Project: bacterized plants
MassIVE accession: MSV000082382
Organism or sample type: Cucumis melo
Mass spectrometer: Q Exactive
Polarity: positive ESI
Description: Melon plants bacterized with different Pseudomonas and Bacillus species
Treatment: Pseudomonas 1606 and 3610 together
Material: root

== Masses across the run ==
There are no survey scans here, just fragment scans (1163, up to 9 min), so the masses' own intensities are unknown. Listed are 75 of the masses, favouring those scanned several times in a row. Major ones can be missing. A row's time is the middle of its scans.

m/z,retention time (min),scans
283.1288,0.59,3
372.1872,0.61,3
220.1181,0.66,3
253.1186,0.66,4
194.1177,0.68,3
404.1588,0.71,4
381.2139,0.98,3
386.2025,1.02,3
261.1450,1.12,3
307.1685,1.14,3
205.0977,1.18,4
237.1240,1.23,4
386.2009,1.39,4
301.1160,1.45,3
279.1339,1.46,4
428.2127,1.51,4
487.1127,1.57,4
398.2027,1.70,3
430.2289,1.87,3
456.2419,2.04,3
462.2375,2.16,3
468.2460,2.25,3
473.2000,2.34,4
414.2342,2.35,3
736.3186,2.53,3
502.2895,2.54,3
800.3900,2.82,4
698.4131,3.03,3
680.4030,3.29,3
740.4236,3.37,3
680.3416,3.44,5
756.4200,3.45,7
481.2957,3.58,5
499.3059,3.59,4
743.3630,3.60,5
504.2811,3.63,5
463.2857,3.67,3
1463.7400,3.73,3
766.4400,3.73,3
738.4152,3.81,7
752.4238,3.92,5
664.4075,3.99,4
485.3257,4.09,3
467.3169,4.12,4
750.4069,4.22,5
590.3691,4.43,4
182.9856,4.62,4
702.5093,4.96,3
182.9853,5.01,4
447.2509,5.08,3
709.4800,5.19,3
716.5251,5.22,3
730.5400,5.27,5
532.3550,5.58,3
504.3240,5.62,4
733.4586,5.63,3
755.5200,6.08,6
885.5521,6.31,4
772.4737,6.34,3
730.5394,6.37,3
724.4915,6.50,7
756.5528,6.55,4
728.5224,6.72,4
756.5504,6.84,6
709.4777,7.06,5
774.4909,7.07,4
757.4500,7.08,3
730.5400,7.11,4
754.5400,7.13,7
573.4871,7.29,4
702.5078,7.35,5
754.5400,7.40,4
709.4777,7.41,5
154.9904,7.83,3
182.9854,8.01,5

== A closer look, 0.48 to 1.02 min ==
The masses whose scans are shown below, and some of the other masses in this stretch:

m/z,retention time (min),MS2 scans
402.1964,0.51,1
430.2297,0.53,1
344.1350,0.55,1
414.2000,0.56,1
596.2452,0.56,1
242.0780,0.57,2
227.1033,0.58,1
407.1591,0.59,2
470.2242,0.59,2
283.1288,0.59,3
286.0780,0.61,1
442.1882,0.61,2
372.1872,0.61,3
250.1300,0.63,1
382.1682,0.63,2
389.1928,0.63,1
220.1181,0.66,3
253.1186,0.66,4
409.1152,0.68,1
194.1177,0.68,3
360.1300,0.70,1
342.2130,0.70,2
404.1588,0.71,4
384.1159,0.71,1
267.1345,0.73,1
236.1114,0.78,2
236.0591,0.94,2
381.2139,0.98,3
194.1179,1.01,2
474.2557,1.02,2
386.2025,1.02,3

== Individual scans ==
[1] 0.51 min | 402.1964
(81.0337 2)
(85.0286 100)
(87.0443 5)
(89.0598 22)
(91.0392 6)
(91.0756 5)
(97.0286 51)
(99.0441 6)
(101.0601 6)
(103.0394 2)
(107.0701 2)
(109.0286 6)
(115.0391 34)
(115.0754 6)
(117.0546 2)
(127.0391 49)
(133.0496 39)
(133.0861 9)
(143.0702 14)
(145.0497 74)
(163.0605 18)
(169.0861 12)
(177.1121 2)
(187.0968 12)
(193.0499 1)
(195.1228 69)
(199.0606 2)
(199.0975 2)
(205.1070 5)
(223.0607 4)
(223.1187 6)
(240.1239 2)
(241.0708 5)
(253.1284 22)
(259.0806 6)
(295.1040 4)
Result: Ion C15H32NO11+, likely [M+NH4]+ of C15H28O11; structure open.
Fragment ions: m/z 253.1284 C10H21O7+ | m/z 223.1187 C9H19O6+ | m/z 205.1070 C9H17O5+ | m/z 195.1228 C8H19O5+ | m/z 187.0968 C9H15O4+ | m/z 169.0861 C9H13O3+ | m/z 163.0605 C6H11O5+ | m/z 145.0497 C6H9O4+ | m/z 143.0702 C7H11O3+ | m/z 133.0861 C6H13O3+ | m/z 133.0496 C5H9O4+ | m/z 127.0391 C6H7O3+ | m/z 115.0754 C6H11O2+ | m/z 115.0391 C5H7O3+ | m/z 109.0286 C6H5O2+ | m/z 101.0601 C5H9O2+ | m/z 99.0441 C5H7O2+ | m/z 97.0286 C5H5O2+ | m/z 91.0756 C4H11O2+ | m/z 91.0392 C3H7O3+ | m/z 89.0598 C4H9O2+ | m/z 87.0443 C4H7O2+ | m/z 85.0286 C4H5O2+

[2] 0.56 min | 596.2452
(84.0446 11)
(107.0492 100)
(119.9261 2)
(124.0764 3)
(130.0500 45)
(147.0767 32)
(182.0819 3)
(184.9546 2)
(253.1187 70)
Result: Fragments with one fitting formula: 147.0767 C5H11N2O3+, 130.0500 C5H8NO3+, 107.0492 C7H7O+, 84.0446 C4H6NO+. Ranked ion formulas (unconfirmed): C27H38N3O12+, score 0.14. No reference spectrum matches.

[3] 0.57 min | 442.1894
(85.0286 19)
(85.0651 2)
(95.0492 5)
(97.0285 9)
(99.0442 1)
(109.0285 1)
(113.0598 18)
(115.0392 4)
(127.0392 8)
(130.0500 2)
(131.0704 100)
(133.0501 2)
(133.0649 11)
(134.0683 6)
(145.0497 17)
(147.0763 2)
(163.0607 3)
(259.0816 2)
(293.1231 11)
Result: Ion C17H32NO12+, likely [M+NH4]+ of C17H28O12; structure open.
Fragment ions: m/z 293.1231 C12H21O8+ | m/z 145.0497 C6H9O4+ | m/z 133.0649 C9H9O+ | m/z 131.0704 C6H11O3+ | m/z 127.0392 C6H7O3+ | m/z 115.0392 C5H7O3+ | m/z 113.0598 C6H9O2+ | m/z 97.0285 C5H5O2+ | m/z 95.0492 C6H7O+ | m/z 85.0286 C4H5O2+

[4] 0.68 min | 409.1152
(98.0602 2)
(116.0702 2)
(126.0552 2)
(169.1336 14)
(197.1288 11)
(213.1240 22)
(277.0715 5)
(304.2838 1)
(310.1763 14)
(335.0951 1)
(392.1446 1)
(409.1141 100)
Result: Tentative composition C14H26NaO10S+. Another ion of the same compound would help confirm this.

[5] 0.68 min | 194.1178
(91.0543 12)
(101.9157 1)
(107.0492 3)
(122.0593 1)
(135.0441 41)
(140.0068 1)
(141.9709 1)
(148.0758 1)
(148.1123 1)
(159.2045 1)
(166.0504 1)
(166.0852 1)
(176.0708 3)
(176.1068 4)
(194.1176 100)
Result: Composition C11H16NO2+; not identified further.
Fragment ions: m/z 194.1176 C11H16NO2+ precursor | m/z 176.1068 C11H14NO+ loss of H2O | m/z 135.0441 C8H7O2+ loss of C3H9N | m/z 107.0492 C7H7O+ loss of C4H9NO | m/z 91.0543 C7H7+

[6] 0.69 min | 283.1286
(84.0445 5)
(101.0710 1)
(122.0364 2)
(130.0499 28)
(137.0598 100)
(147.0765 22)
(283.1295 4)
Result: Ion C13H19N2O5+, likely [M+H]+ of C13H18N2O5; structure open.
Fragment ions: m/z 283.1295 C13H19N2O5+ precursor | m/z 147.0765 C5H11N2O3+ | m/z 137.0598 C8H9O2+ | m/z 130.0499 C5H8NO3+ | m/z 84.0445 C4H6NO+
Candidates for C13H18N2O5 [M+H]+, with the chance of each: COc1cc(CNC(CCC(N)=O)C(=O)O)ccc1O 0.13 | COc1cc(CNC(=O)CCC(N)C(=O)O)ccc1O (in silico) 0.06 | none of these 0.81

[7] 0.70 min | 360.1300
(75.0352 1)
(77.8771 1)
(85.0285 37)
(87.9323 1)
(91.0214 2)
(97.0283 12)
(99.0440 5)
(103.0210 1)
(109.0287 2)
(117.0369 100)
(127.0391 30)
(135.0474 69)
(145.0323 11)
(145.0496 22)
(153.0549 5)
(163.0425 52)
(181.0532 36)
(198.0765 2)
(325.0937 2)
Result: Composition C15H22NO9+; not identified further.
Fragment ions: m/z 181.0532 C12H7NO+• | m/z 153.0549 C8H9O3+ | m/z 145.0496 C6H9O4+ | m/z 127.0391 C6H7O3+ | m/z 99.0440 C5H7O2+ | m/z 97.0283 C5H5O2+ | m/z 85.0285 C4H5O2+

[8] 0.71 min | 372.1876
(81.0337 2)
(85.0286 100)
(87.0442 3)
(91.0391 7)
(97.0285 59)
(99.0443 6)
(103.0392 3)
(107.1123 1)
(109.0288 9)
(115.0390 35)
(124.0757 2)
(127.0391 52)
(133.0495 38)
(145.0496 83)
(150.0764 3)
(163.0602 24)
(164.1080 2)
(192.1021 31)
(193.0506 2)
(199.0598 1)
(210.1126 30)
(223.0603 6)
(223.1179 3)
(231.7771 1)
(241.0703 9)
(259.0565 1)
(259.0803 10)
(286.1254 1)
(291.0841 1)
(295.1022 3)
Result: Composition C14H30NO10+; not identified further. Class: Organooxygen compounds.
Fragment ions: m/z 259.0803 C11H15O7+ | m/z 241.0703 C11H13O6+ | m/z 210.1126 C11H16NO3+ | m/z 192.1021 C11H14NO2+ | m/z 163.0602 C6H11O5+ | m/z 145.0496 C6H9O4+ | m/z 133.0495 C5H9O4+ | m/z 127.0391 C6H7O3+ | m/z 115.0390 C5H7O3+ | m/z 109.0288 C6H5O2+ | m/z 99.0443 C5H7O2+ | m/z 97.0285 C5H5O2+ | m/z 91.0391 C3H7O3+ | m/z 85.0286 C4H5O2+

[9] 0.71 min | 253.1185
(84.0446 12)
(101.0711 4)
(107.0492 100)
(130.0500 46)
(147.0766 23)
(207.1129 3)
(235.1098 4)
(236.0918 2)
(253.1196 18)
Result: Composition C12H17N2O4+; not identified further.
Fragment ions: m/z 253.1196 C12H17N2O4+ precursor | m/z 147.0766 C5H11N2O3+ | m/z 130.0500 C5H8NO3+ | m/z 107.0492 C7H7O+ | m/z 84.0446 C4H6NO+

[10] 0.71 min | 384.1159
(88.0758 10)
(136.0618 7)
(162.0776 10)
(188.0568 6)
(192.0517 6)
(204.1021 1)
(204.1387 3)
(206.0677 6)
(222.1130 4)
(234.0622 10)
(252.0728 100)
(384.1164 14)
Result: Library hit: S-N6-succinyladenosine; C14H17N5O8; [M+H]+; C1(O)C(CO)OC(n2cnc3c(NC(CC(=O)O)C(=O)O)ncnc32)C1O. Isomers are not excluded.
Fragment ions: m/z 384.1164 C14H18N5O8+ precursor | m/z 252.0728 C9H10N5O4+ from *n1cnc2c(NC(CC(=O)O)C(=O)O)ncnc21 | m/z 206.0677 C8H8N5O2+ | m/z 192.0517 C7H6N5O2+ | m/z 188.0568 C8H6N5O+ | m/z 162.0776 C7H8N5+ | m/z 136.0618 C5H6N5+ protonated adenine

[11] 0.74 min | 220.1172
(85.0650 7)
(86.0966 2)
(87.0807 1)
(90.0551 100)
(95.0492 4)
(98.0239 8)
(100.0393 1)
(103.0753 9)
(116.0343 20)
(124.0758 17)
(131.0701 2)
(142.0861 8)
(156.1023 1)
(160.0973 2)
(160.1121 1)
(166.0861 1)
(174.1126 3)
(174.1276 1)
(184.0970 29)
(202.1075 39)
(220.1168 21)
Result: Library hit: pantothenic acid; C9H17NO5; [M+H]+; C(O)C(C)(C)C(O)C(=O)NCCC(=O)O. Isomers are not excluded.
Fragment ions: m/z 220.1168 C9H18NO5+ precursor | m/z 202.1075 C9H16NO4+ loss of H2O | m/z 184.0970 C9H14NO3+ loss of 2 H2O | m/z 174.1126 C8H16NO3+ loss of CH2O2 | m/z 166.0861 C9H12NO2+ loss of 3 H2O | m/z 160.0973 C7H14NO3+ from *CNC(=O)C(O)C(C)(C)CO | m/z 156.1023 C8H14NO2+ loss of CH2O2 + H2O | m/z 142.0861 C7H12NO2+ loss of C2H6O3 | m/z 131.0701 C6H11O3+ from *C(=O)C(O)C(C)(C)CO | m/z 124.0758 C7H10NO+ | m/z 116.0343 C4H6NO3+ from *C(=O)NCCC(=O)O | m/z 103.0753 C5H11O2+ from *C(O)C(C)(C)CO | m/z 100.0393 C4H6NO2+ | m/z 98.0239 C4H4NO2+ | m/z 95.0492 C6H7O+ | m/z 90.0551 C3H8NO2+ | m/z 87.0807 C5H11O+ | m/z 86.0966 C5H12N+ | m/z 85.0650 C5H9O+

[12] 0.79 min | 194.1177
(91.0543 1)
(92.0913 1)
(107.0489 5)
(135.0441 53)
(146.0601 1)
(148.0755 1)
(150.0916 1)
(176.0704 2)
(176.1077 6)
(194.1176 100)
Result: Ion C11H16NO2+, likely [M+H]+ of C11H15NO2; structure open.
Fragment ions: m/z 194.1176 C11H16NO2+ precursor | m/z 176.1077 C11H14NO+ loss of H2O | m/z 135.0441 C8H7O2+ loss of C3H9N | m/z 107.0489 C7H7O+ loss of C4H9NO
Candidates for C11H15NO2 [M+H]+, with the chance of each: 2-phenyl-2-(propylamino)acetic acid, CCCNC(C(=O)O)c1ccccc1 0.14 | 2-phenyl-2-(trimethylazaniumyl)acetate, C[N+](C)(C)C(C(=O)[O-])c1ccccc1 0.07 | none of these 0.79

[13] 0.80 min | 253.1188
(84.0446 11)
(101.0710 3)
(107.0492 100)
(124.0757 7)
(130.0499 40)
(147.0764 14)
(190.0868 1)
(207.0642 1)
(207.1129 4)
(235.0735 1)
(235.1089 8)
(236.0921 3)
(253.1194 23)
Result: Ion C12H17N2O4+, likely [M+H]+ of C12H16N2O4; structure open.
Fragment ions: m/z 253.1194 C12H17N2O4+ precursor | m/z 235.1089 C12H15N2O3+ loss of H2O | m/z 147.0764 C5H11N2O3+ | m/z 130.0499 C5H8NO3+ | m/z 124.0757 C7H10NO+ | m/z 107.0492 C7H7O+ | m/z 84.0446 C4H6NO+
Candidates for C12H16N2O4 [M+H]+, with the chance of each: NC(CCC(=O)NCc1ccc(O)cc1)C(=O)O 0.42 | NC(CCC(=O)NCc1ccccc1O)C(=O)O 0.07 | none of these 0.51

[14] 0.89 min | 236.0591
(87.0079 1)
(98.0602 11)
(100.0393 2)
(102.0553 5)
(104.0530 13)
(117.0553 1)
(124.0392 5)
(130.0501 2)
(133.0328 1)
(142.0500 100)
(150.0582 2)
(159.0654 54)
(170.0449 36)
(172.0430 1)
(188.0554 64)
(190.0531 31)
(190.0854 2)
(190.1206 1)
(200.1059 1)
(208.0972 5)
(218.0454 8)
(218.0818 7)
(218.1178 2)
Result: Ion C8H14NO5S+, likely [M+H]+ of C8H13NO5S; structure open.
Fragment ions: m/z 190.0531 C7H12NO3S+ loss of CH2O2 | m/z 188.0554 C7H10NO5+ loss of CH4S | m/z 170.0449 C7H8NO4+ | m/z 159.0654 C7H11O4+ loss of CH3NOS | m/z 142.0500 C6H8NO3+ loss of C2H6O2S | m/z 124.0392 C6H6NO2+ | m/z 104.0530 C4H10NS+ | m/z 102.0553 C4H8NO2+ | m/z 98.0602 C5H8NO+
Candidates for C8H13NO5S [M+H]+, with the chance of each: 2-[(2-carboxyacetyl)amino]-4-methylsulfanylbutanoic acid, CSCCC(NC(=O)CC(=O)O)C(=O)O (in silico) 0.14 | CSCC(NC(=O)C(C)C(=O)O)C(=O)O 0.03 | none of these 0.83

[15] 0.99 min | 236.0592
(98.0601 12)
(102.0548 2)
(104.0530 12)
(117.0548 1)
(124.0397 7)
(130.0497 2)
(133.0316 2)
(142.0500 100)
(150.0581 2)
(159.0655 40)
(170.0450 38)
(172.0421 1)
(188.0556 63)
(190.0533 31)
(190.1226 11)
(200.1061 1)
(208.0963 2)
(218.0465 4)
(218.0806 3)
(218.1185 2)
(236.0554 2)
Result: Ion C8H14NO5S+, likely [M+H]+ of C8H13NO5S; structure open.
Fragment ions: m/z 190.0533 C7H12NO3S+ loss of CH2O2 | m/z 188.0556 C7H10NO5+ loss of CH4S | m/z 170.0450 C7H8NO4+ | m/z 159.0655 C7H11O4+ loss of CH3NOS | m/z 142.0500 C6H8NO3+ loss of C2H6O2S | m/z 124.0397 C6H6NO2+ | m/z 104.0530 C4H10NS+ | m/z 98.0601 C5H8NO+
Candidates for C8H13NO5S [M+H]+, with the chance of each: 2-[(2-carboxyacetyl)amino]-4-methylsulfanylbutanoic acid, CSCCC(NC(=O)CC(=O)O)C(=O)O (in silico) 0.14 | CSCC(NC(=O)C(C)C(=O)O)C(=O)O 0.03 | none of these 0.83

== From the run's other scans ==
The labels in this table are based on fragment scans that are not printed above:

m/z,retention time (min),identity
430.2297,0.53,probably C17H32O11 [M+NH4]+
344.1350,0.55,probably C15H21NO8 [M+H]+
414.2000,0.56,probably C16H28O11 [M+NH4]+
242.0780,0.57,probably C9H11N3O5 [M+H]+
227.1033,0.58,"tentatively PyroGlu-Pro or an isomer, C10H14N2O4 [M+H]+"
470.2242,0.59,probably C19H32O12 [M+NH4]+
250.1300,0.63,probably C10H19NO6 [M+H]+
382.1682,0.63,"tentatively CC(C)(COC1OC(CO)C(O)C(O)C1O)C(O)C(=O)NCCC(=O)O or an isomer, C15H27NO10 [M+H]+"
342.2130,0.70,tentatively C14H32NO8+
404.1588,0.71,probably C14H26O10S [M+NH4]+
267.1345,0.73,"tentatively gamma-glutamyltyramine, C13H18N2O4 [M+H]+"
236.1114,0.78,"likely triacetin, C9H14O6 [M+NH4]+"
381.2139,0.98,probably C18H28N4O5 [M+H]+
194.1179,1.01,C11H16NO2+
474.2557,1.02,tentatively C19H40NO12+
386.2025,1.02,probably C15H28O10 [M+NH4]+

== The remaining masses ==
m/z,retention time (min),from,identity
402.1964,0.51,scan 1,probably C15H28O11 [M+NH4]+
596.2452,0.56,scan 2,not assigned
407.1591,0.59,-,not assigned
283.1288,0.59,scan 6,probably C13H18N2O5 [M+H]+
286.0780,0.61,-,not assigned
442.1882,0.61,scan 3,probably C17H28O12 [M+NH4]+
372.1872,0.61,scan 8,C14H30NO10+
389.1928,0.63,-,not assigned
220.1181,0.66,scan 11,"putatively pantothenic acid, C9H17NO5 [M+H]+"
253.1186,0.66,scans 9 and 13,probably C12H16N2O4 [M+H]+
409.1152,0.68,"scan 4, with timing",probably [M+Na]+ of the molecule that gives 404.1588 (C14H26O10S)
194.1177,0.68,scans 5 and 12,probably C11H15NO2 [M+H]+
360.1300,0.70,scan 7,C15H22NO9+
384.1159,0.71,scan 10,"putatively S-N6-succinyladenosine, C14H17N5O8 [M+H]+"
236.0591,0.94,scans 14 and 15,probably C8H13NO5S [M+H]+

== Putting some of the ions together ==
- At 0.71 min, 2 masses probably come from one molecule, C14H26O10S: 404.1588 [M+NH4]+ and 409.1152 [M+Na]+.